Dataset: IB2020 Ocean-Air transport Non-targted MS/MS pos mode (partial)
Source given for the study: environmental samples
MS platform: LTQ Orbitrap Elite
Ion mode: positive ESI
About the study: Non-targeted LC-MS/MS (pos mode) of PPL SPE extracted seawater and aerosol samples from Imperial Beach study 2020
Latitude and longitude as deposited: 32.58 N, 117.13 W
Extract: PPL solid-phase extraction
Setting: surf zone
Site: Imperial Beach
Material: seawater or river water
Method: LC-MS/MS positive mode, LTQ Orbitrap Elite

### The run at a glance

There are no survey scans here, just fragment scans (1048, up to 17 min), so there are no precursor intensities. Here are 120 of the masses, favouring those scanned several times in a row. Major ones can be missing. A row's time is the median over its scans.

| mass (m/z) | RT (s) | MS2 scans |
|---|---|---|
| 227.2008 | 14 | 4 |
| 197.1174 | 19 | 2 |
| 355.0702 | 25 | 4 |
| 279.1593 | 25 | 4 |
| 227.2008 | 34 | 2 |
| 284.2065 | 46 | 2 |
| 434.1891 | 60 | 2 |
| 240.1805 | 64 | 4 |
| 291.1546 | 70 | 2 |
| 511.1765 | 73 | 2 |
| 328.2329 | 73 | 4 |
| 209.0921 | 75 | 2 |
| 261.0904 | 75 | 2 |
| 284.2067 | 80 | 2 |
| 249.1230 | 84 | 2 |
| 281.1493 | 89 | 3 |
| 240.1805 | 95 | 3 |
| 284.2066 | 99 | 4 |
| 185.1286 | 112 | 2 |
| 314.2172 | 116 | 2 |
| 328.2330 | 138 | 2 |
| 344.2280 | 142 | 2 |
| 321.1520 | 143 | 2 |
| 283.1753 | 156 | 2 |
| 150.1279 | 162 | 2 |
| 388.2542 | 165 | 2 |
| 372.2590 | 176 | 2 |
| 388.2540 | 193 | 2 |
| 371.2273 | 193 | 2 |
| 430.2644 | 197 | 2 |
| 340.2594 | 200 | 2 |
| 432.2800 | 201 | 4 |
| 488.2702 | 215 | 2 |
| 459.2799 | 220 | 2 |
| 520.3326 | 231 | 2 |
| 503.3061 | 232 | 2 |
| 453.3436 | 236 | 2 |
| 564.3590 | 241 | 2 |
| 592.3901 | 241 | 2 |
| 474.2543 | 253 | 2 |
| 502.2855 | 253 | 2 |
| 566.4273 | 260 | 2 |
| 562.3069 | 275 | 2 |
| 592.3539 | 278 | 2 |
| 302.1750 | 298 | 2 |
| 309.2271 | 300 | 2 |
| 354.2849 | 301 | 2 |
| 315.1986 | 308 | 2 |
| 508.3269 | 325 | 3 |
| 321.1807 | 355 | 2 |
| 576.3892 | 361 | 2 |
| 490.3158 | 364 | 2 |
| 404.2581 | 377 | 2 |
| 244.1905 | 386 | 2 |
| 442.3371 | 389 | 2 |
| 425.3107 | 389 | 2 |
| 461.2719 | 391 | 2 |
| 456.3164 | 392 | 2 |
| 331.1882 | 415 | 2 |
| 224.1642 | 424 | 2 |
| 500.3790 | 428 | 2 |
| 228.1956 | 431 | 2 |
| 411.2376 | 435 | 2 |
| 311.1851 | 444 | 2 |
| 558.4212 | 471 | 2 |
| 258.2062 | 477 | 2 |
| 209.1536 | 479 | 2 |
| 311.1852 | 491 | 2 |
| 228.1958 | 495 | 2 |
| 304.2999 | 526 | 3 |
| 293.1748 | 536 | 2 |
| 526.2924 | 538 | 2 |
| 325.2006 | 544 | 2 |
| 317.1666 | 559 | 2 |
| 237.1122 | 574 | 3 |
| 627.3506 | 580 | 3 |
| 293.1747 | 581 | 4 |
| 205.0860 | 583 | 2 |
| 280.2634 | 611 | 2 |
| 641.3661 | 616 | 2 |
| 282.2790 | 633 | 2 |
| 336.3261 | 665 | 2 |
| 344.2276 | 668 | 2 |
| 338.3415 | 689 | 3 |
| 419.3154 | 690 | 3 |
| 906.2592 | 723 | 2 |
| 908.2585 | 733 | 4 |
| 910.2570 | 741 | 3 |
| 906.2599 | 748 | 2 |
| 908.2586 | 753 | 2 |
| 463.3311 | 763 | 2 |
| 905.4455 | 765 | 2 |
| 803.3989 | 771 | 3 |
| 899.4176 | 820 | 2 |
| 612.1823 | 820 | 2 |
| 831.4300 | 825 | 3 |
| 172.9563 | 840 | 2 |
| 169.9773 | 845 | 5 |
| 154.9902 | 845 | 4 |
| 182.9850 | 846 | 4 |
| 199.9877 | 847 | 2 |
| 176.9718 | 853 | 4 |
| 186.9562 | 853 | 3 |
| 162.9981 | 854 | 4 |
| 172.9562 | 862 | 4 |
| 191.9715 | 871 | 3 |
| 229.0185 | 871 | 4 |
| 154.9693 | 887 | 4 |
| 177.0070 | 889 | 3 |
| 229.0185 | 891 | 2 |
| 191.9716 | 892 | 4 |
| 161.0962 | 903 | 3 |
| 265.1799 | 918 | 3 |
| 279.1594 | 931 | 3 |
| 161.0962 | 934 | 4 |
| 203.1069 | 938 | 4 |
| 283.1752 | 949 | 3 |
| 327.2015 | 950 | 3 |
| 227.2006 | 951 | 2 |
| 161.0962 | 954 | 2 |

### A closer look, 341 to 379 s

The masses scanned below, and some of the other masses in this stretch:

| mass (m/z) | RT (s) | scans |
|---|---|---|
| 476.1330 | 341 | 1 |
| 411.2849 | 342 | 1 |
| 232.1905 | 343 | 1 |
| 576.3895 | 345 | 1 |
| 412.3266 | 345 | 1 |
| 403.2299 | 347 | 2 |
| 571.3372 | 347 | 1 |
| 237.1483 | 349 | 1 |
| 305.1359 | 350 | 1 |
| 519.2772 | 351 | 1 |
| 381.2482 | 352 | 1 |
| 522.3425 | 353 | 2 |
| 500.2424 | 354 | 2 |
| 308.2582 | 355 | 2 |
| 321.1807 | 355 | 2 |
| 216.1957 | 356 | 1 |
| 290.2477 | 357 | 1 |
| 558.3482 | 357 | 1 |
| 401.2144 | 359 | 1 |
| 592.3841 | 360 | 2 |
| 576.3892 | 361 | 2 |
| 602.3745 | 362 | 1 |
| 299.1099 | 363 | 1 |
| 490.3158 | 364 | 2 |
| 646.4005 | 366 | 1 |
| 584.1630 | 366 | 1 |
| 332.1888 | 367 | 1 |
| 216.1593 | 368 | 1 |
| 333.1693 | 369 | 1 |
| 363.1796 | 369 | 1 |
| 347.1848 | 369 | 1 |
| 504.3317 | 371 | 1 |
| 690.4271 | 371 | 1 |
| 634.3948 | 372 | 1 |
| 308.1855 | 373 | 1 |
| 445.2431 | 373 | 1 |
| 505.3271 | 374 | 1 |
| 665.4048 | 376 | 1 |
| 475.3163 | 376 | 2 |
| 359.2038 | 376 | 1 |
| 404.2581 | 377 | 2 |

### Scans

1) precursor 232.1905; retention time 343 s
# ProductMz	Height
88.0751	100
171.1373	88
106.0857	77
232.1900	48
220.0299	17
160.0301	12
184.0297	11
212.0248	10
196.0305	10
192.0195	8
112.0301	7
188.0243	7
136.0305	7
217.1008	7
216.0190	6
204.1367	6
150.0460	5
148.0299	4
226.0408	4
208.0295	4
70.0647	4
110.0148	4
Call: Likely formula C12H25NO3 ([M+H]+, ion C12H26NO3+). This scan alone may not settle the call.
Peak assignments: 88.0751: C4H10NO+; 106.0857: C4H12NO2+; 171.1373: C10H19O2+ loss of C2H7NO; 232.1900: precursor
Structure candidates for C12H25NO3 [M+H]+, most likely first: N,N-bis(2-hydroxyethyl)octanamide, CCCCCCCC(=O)N(CCO)CCO, p=0.35; not listed, p=0.65

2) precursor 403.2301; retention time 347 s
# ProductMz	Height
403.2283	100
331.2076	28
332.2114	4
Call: Tentative composition C18H36NaO8+.
Peak assignments: 331.2076: C15H32NaO6+ loss of C3H4O2; 403.2283: precursor

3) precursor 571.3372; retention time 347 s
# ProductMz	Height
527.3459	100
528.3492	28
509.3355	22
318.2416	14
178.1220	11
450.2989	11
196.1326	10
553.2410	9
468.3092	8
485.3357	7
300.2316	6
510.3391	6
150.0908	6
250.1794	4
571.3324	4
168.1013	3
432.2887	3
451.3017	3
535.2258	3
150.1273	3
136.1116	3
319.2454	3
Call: Tentative formulas, best first: C32H47N2O7+, score 0.40. Precursor loses CO2 to 527.3459. Low-mass fragments fit 150.0908 C9H12NO+.

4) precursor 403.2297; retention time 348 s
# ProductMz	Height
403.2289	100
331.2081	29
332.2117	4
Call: Likely formula C18H36O8 ([M+Na]+, ion C18H36NaO8+).
Peak assignments: 331.2081: C15H32NaO6+ loss of C3H4O2; 403.2289: precursor

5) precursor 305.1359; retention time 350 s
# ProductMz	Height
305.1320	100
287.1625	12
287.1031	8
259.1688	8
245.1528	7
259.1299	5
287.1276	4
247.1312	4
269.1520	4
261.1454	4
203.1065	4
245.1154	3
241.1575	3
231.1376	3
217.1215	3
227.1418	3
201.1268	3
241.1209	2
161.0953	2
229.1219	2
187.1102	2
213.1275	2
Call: Precursor loses CO2 to 261.1454, CH2O2 to 259.1299.

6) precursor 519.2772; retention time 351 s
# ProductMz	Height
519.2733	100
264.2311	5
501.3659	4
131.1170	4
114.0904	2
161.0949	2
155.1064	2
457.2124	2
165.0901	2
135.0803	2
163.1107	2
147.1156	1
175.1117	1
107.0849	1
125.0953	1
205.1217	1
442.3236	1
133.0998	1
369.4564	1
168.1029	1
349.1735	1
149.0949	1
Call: Tentative composition C23H44NaO11+. This ion alone may not settle the call.

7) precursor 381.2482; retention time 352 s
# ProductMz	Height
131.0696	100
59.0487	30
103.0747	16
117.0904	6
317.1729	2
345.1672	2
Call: Appears at about the same time as scan 4, and together they fit one molecule, C18H36O8, as [M+Na]+ there and [M+H]+ here. The ion is then C18H37O8+.
Peak assignments: 59.0487: C3H7O+; 103.0747: C5H11O2+; 117.0904: C6H13O2+; 131.0696: C6H11O3+
Structure candidates for C18H36O8 [M+H]+, most likely first: CC(O)COC(C)COC(C)COC(C)COC(C)COC(C)C(=O)O (in silico), p=0.18; CC(O)COC(C)COC(C)COC(C)C(=O)OC(C)COC(C)CO, p=0.05; CC(O)COC(C)COC(C)COC(C)COC(C)COCCC(=O)O, p=0.03; not listed, p=0.74

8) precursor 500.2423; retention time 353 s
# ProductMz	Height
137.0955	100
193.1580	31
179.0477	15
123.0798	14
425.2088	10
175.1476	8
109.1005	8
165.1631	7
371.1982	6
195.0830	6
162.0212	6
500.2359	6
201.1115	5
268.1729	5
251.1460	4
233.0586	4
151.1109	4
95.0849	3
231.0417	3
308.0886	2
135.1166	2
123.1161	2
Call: Likely formula C23H37N3O7S ([M+H]+, ion C23H38N3O7S+). Likely class: Carboxylic acids and derivatives.
Peak assignments: 109.1005: C8H13+; 123.0798: C8H11O+; 137.0955: C9H13O+; 162.0212: C5H8NO3S+; 165.1631: C12H21+; 175.1476: C13H19+; 193.1580: C13H21O+; 195.0830: C11H15OS+; 201.1115: C10H17O4+; 251.1460: C15H23OS+; 268.1729: C15H26NOS+; 371.1982: C18H31N2O4S+; 425.2088: C21H33N2O5S+ loss of C2H5NO2; 500.2359: precursor

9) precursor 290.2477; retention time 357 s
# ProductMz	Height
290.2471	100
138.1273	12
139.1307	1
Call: Ion formula C19H32NO+; adduct and structure open.
Peak assignments: 138.1273: C9H16N+; 290.2471: precursor

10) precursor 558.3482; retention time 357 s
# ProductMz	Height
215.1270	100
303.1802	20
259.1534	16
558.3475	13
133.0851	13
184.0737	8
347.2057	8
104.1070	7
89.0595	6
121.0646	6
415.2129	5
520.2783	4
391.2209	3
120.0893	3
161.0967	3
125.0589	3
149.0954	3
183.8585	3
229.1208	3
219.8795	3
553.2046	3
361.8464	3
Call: Likely formula C25H48O12 ([M+NH4]+, ion C25H52NO12+). This scan alone may not settle the call.
Peak assignments: 89.0595: C4H9O2+; 121.0646: C8H9O+; 133.0851: C6H13O3+; 215.1270: C11H19O4+; 259.1534: C13H23O5+; 303.1802: C15H27O6+; 558.3475: precursor
Structure candidates for C25H48O12 [M+NH4]+, most likely first: O=C(O)CCCCCCCC(=O)OCCOCCOCCOCCOCCOCCOCCOCCO (in silico), p=0.11; O=C(CCCCCCCC(=O)OCCOCCOCCOCCO)OCCOCCOCCOCCO (in silico), p=0.08; not listed, p=0.81

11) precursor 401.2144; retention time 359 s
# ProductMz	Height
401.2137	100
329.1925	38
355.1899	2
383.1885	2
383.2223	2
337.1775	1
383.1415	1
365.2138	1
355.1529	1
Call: Likely formula C18H34O8 ([M+Na]+, ion C18H34NaO8+).
Peak assignments: 329.1925: C15H30NaO6+ loss of C3H4O2; 401.2137: precursor
Structure candidates for C18H34O8 [M+Na]+, most likely first: CCCCCCC(=O)OCCOCCOCCOCCOCCC(=O)O, p=0.19; C=CC(=O)OCCOCCOCCOCCOCCOCCOC(C)C, p=0.05; C=CC(=O)OCCOCCOCCOCCOCCOCCOCCC, p=0.03; not listed, p=0.73

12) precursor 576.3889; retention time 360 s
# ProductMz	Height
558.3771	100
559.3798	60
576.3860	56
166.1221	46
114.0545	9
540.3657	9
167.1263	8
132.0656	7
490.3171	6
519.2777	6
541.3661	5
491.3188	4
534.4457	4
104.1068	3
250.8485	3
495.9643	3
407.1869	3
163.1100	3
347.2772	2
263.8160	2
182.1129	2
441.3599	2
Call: Tentative composition C33H54NO7+. This scan alone may not settle the call.
Peak assignments: 114.0545: C5H8NO2+; 132.0656: C5H10NO3+; 166.1221: C10H16NO+; 540.3657: C33H50NO5+ loss of 2 H2O; 558.3771: C33H52NO6+ loss of H2O; 576.3860: precursor

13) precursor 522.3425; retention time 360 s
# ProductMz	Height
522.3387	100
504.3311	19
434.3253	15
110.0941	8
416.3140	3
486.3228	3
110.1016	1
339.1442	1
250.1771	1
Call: Tentative composition C29H48NO7+.
Peak assignments: 416.3140: C26H42NO3+; 434.3253: C26H44NO4+ loss of C3H4O3; 504.3311: C29H46NO6+ loss of H2O; 522.3387: precursor

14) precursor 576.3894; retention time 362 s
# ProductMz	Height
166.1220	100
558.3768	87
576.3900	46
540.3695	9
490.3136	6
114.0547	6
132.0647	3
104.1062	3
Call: Tentative composition C33H54NO7+.
Peak assignments: 114.0547: C5H8NO2+; 166.1220: C10H16NO+; 490.3136: C28H44NO6+ loss of C5H10O; 558.3768: C33H52NO6+ loss of H2O; 576.3900: precursor

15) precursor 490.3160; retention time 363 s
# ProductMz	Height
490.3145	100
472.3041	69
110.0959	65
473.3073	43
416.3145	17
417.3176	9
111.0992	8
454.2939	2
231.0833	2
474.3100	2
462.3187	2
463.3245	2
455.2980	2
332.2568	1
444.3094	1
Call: Tentative composition C28H44NO6+.
Peak assignments: 110.0959: C7H12N+; 416.3145: C26H42NO3+ loss of C2H2O3; 472.3041: C28H42NO5+ loss of H2O; 490.3145: precursor
Structure candidates for C28H43NO6 [M+H]+, most likely first: Borrelidin, CC1CC(C)CC(C)C(O)C(C#N)=CC=CCC(C2CCCC2C(=O)O)OC(=O)CC(O)C(C)C1, p=0.18; not listed, p=0.82

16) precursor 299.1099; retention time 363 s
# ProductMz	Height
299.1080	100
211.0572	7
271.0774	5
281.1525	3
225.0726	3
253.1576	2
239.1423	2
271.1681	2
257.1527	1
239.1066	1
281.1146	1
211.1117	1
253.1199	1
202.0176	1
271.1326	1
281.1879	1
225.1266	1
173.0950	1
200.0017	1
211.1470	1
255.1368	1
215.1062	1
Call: Ion formula C12H20NaO7+; adduct and structure open. This scan alone may not settle the call.

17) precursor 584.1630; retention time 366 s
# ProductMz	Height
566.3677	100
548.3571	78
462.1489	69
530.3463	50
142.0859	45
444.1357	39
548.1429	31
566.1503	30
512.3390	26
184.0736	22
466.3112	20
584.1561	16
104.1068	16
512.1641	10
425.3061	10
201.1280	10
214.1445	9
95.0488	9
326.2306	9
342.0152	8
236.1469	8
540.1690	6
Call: Precursor loses H2O to 566.1503. Low-mass fragments fit 142.0859 C7H12NO2+, 104.1068 C5H14NO+, 95.0488 C6H7O+.

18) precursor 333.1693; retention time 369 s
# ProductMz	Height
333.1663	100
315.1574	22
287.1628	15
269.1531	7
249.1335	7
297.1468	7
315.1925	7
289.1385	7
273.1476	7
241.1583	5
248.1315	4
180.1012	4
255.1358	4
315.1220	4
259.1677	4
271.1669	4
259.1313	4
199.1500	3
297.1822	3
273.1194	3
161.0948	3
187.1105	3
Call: Tentative formulas, best first: C19H25O5+, score 0.93. The first would be C19H24O5 as [M+H]+. Assuming C19H25O5+: peaks explained: 315.1574 C19H23O4+, 297.1468 C19H21O3+, 287.1628 C18H23O3+, 273.1476 C17H21O3+, 269.1531 C18H21O2+, 259.1677 C17H23O2+, 259.1313 C16H19O3+, 241.1583 C17H21O+, 187.1105 C13H15O+, 161.0948 C11H13O+. Precursor loses H2O to 315.1574, 2 H2O to 297.1468, CH2O2 to 287.1628, CH2O2 + H2O to 269.1531.

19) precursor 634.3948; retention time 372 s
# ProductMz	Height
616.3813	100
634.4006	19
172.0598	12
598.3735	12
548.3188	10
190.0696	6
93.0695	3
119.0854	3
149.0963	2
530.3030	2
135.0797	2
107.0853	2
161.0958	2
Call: Tentative composition C35H56NO9+.
Peak assignments: 172.0598: C7H10NO4+; 190.0696: C7H12NO5+; 548.3188: C30H46NO8+ loss of C5H10O; 598.3735: C35H52NO7+ loss of 2 H2O; 616.3813: C35H54NO8+ loss of H2O

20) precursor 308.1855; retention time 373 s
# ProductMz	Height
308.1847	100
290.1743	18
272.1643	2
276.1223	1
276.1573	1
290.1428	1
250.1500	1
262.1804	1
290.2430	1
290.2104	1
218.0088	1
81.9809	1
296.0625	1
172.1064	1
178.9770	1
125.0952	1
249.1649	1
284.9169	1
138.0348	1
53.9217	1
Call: Likely formula C17H25NO4 ([M+H]+, ion C17H26NO4+).
Peak assignments: 272.1643: C17H22NO2+ loss of 2 H2O; 276.1573: C16H22NO3+ loss of CH4O; 290.1743: C17H24NO3+ loss of H2O; 308.1847: precursor

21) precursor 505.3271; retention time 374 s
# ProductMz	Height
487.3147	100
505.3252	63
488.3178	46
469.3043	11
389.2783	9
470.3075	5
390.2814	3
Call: Likely formula C28H44N2O6 ([M+H]+, ion C28H45N2O6+).
Peak assignments: 389.2783: C23H37N2O3+; 469.3043: C28H41N2O4+ loss of 2 H2O; 487.3147: C28H43N2O5+ loss of H2O; 505.3252: precursor

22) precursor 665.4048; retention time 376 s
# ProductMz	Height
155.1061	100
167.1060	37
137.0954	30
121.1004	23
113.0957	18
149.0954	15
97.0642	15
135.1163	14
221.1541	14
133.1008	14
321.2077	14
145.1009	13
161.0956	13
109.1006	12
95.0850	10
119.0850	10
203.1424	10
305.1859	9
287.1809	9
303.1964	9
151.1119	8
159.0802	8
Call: Low-mass fragments fit 155.1061 C9H15O2+, 149.0954 C10H13O+, 145.1009 C11H13+, 137.0954 C9H13O+, 135.1163 C10H15+, 133.1008 C10H13+, 121.1004 C9H13+, 119.0850 C9H11+, 113.0957 C7H13O+, 109.1006 C8H13+, 97.0642 C6H9O+, 95.0850 C7H11+.

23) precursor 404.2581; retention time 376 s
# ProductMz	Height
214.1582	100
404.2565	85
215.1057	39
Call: Tentative composition C27H34NO2+.
Peak assignments: 214.1582: C15H20N+; 215.1057: C14H15O2+; 404.2565: precursor

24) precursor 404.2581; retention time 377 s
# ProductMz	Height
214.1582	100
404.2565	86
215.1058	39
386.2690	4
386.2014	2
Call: Tentative composition C27H34NO2+.
Peak assignments: 214.1582: C15H20N+; 215.1058: C14H15O2+; 404.2565: precursor

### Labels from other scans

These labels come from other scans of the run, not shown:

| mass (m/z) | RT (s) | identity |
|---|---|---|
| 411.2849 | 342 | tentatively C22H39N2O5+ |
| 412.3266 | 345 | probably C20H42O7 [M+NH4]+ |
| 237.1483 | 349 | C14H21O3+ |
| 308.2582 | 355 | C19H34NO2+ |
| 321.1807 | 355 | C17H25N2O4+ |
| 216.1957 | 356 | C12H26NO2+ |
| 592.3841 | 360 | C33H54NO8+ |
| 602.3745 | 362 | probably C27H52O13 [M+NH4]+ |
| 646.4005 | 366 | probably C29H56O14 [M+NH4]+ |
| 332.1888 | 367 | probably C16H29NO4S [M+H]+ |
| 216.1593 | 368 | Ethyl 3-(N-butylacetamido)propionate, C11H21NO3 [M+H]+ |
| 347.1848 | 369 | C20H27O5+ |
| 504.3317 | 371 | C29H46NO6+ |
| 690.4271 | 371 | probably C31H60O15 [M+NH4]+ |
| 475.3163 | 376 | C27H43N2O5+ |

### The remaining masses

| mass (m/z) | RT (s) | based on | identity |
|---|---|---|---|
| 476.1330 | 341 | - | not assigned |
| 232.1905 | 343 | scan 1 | probably C12H25NO3 [M+H]+ |
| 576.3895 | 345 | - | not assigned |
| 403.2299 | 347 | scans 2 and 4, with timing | probably [M+Na]+ of the molecule that gives 381.2482 (C18H36O8) |
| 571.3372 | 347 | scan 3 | not assigned |
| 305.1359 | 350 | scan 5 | not assigned |
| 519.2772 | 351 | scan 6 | tentatively C23H44NaO11+ |
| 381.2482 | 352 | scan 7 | probably C18H36O8 [M+H]+ |
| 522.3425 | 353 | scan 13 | tentatively C29H48NO7+ |
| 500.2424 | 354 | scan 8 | probably C23H37N3O7S [M+H]+ |
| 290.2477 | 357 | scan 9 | C19H32NO+ |
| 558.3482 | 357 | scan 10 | probably C25H48O12 [M+NH4]+ |
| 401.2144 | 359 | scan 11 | probably C18H34O8 [M+Na]+ |
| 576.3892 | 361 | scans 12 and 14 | tentatively C33H54NO7+ |
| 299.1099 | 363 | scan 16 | probably C12H20NaO7+ |
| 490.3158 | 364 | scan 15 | tentatively C28H44NO6+ |
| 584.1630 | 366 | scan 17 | not assigned |
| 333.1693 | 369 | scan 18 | not assigned |
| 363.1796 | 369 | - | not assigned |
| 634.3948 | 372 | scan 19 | tentatively C35H56NO9+ |
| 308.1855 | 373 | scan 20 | probably C17H25NO4 [M+H]+ |
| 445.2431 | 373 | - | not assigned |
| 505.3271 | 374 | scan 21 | probably C28H44N2O6 [M+H]+ |
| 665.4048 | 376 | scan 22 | not assigned |
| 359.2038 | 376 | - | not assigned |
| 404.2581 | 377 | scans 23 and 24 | tentatively C27H34NO2+ |

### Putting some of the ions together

- At 352 s, 2 masses probably come from one molecule, C18H36O8: 381.2482 [M+H]+ and 403.2299 [M+Na]+.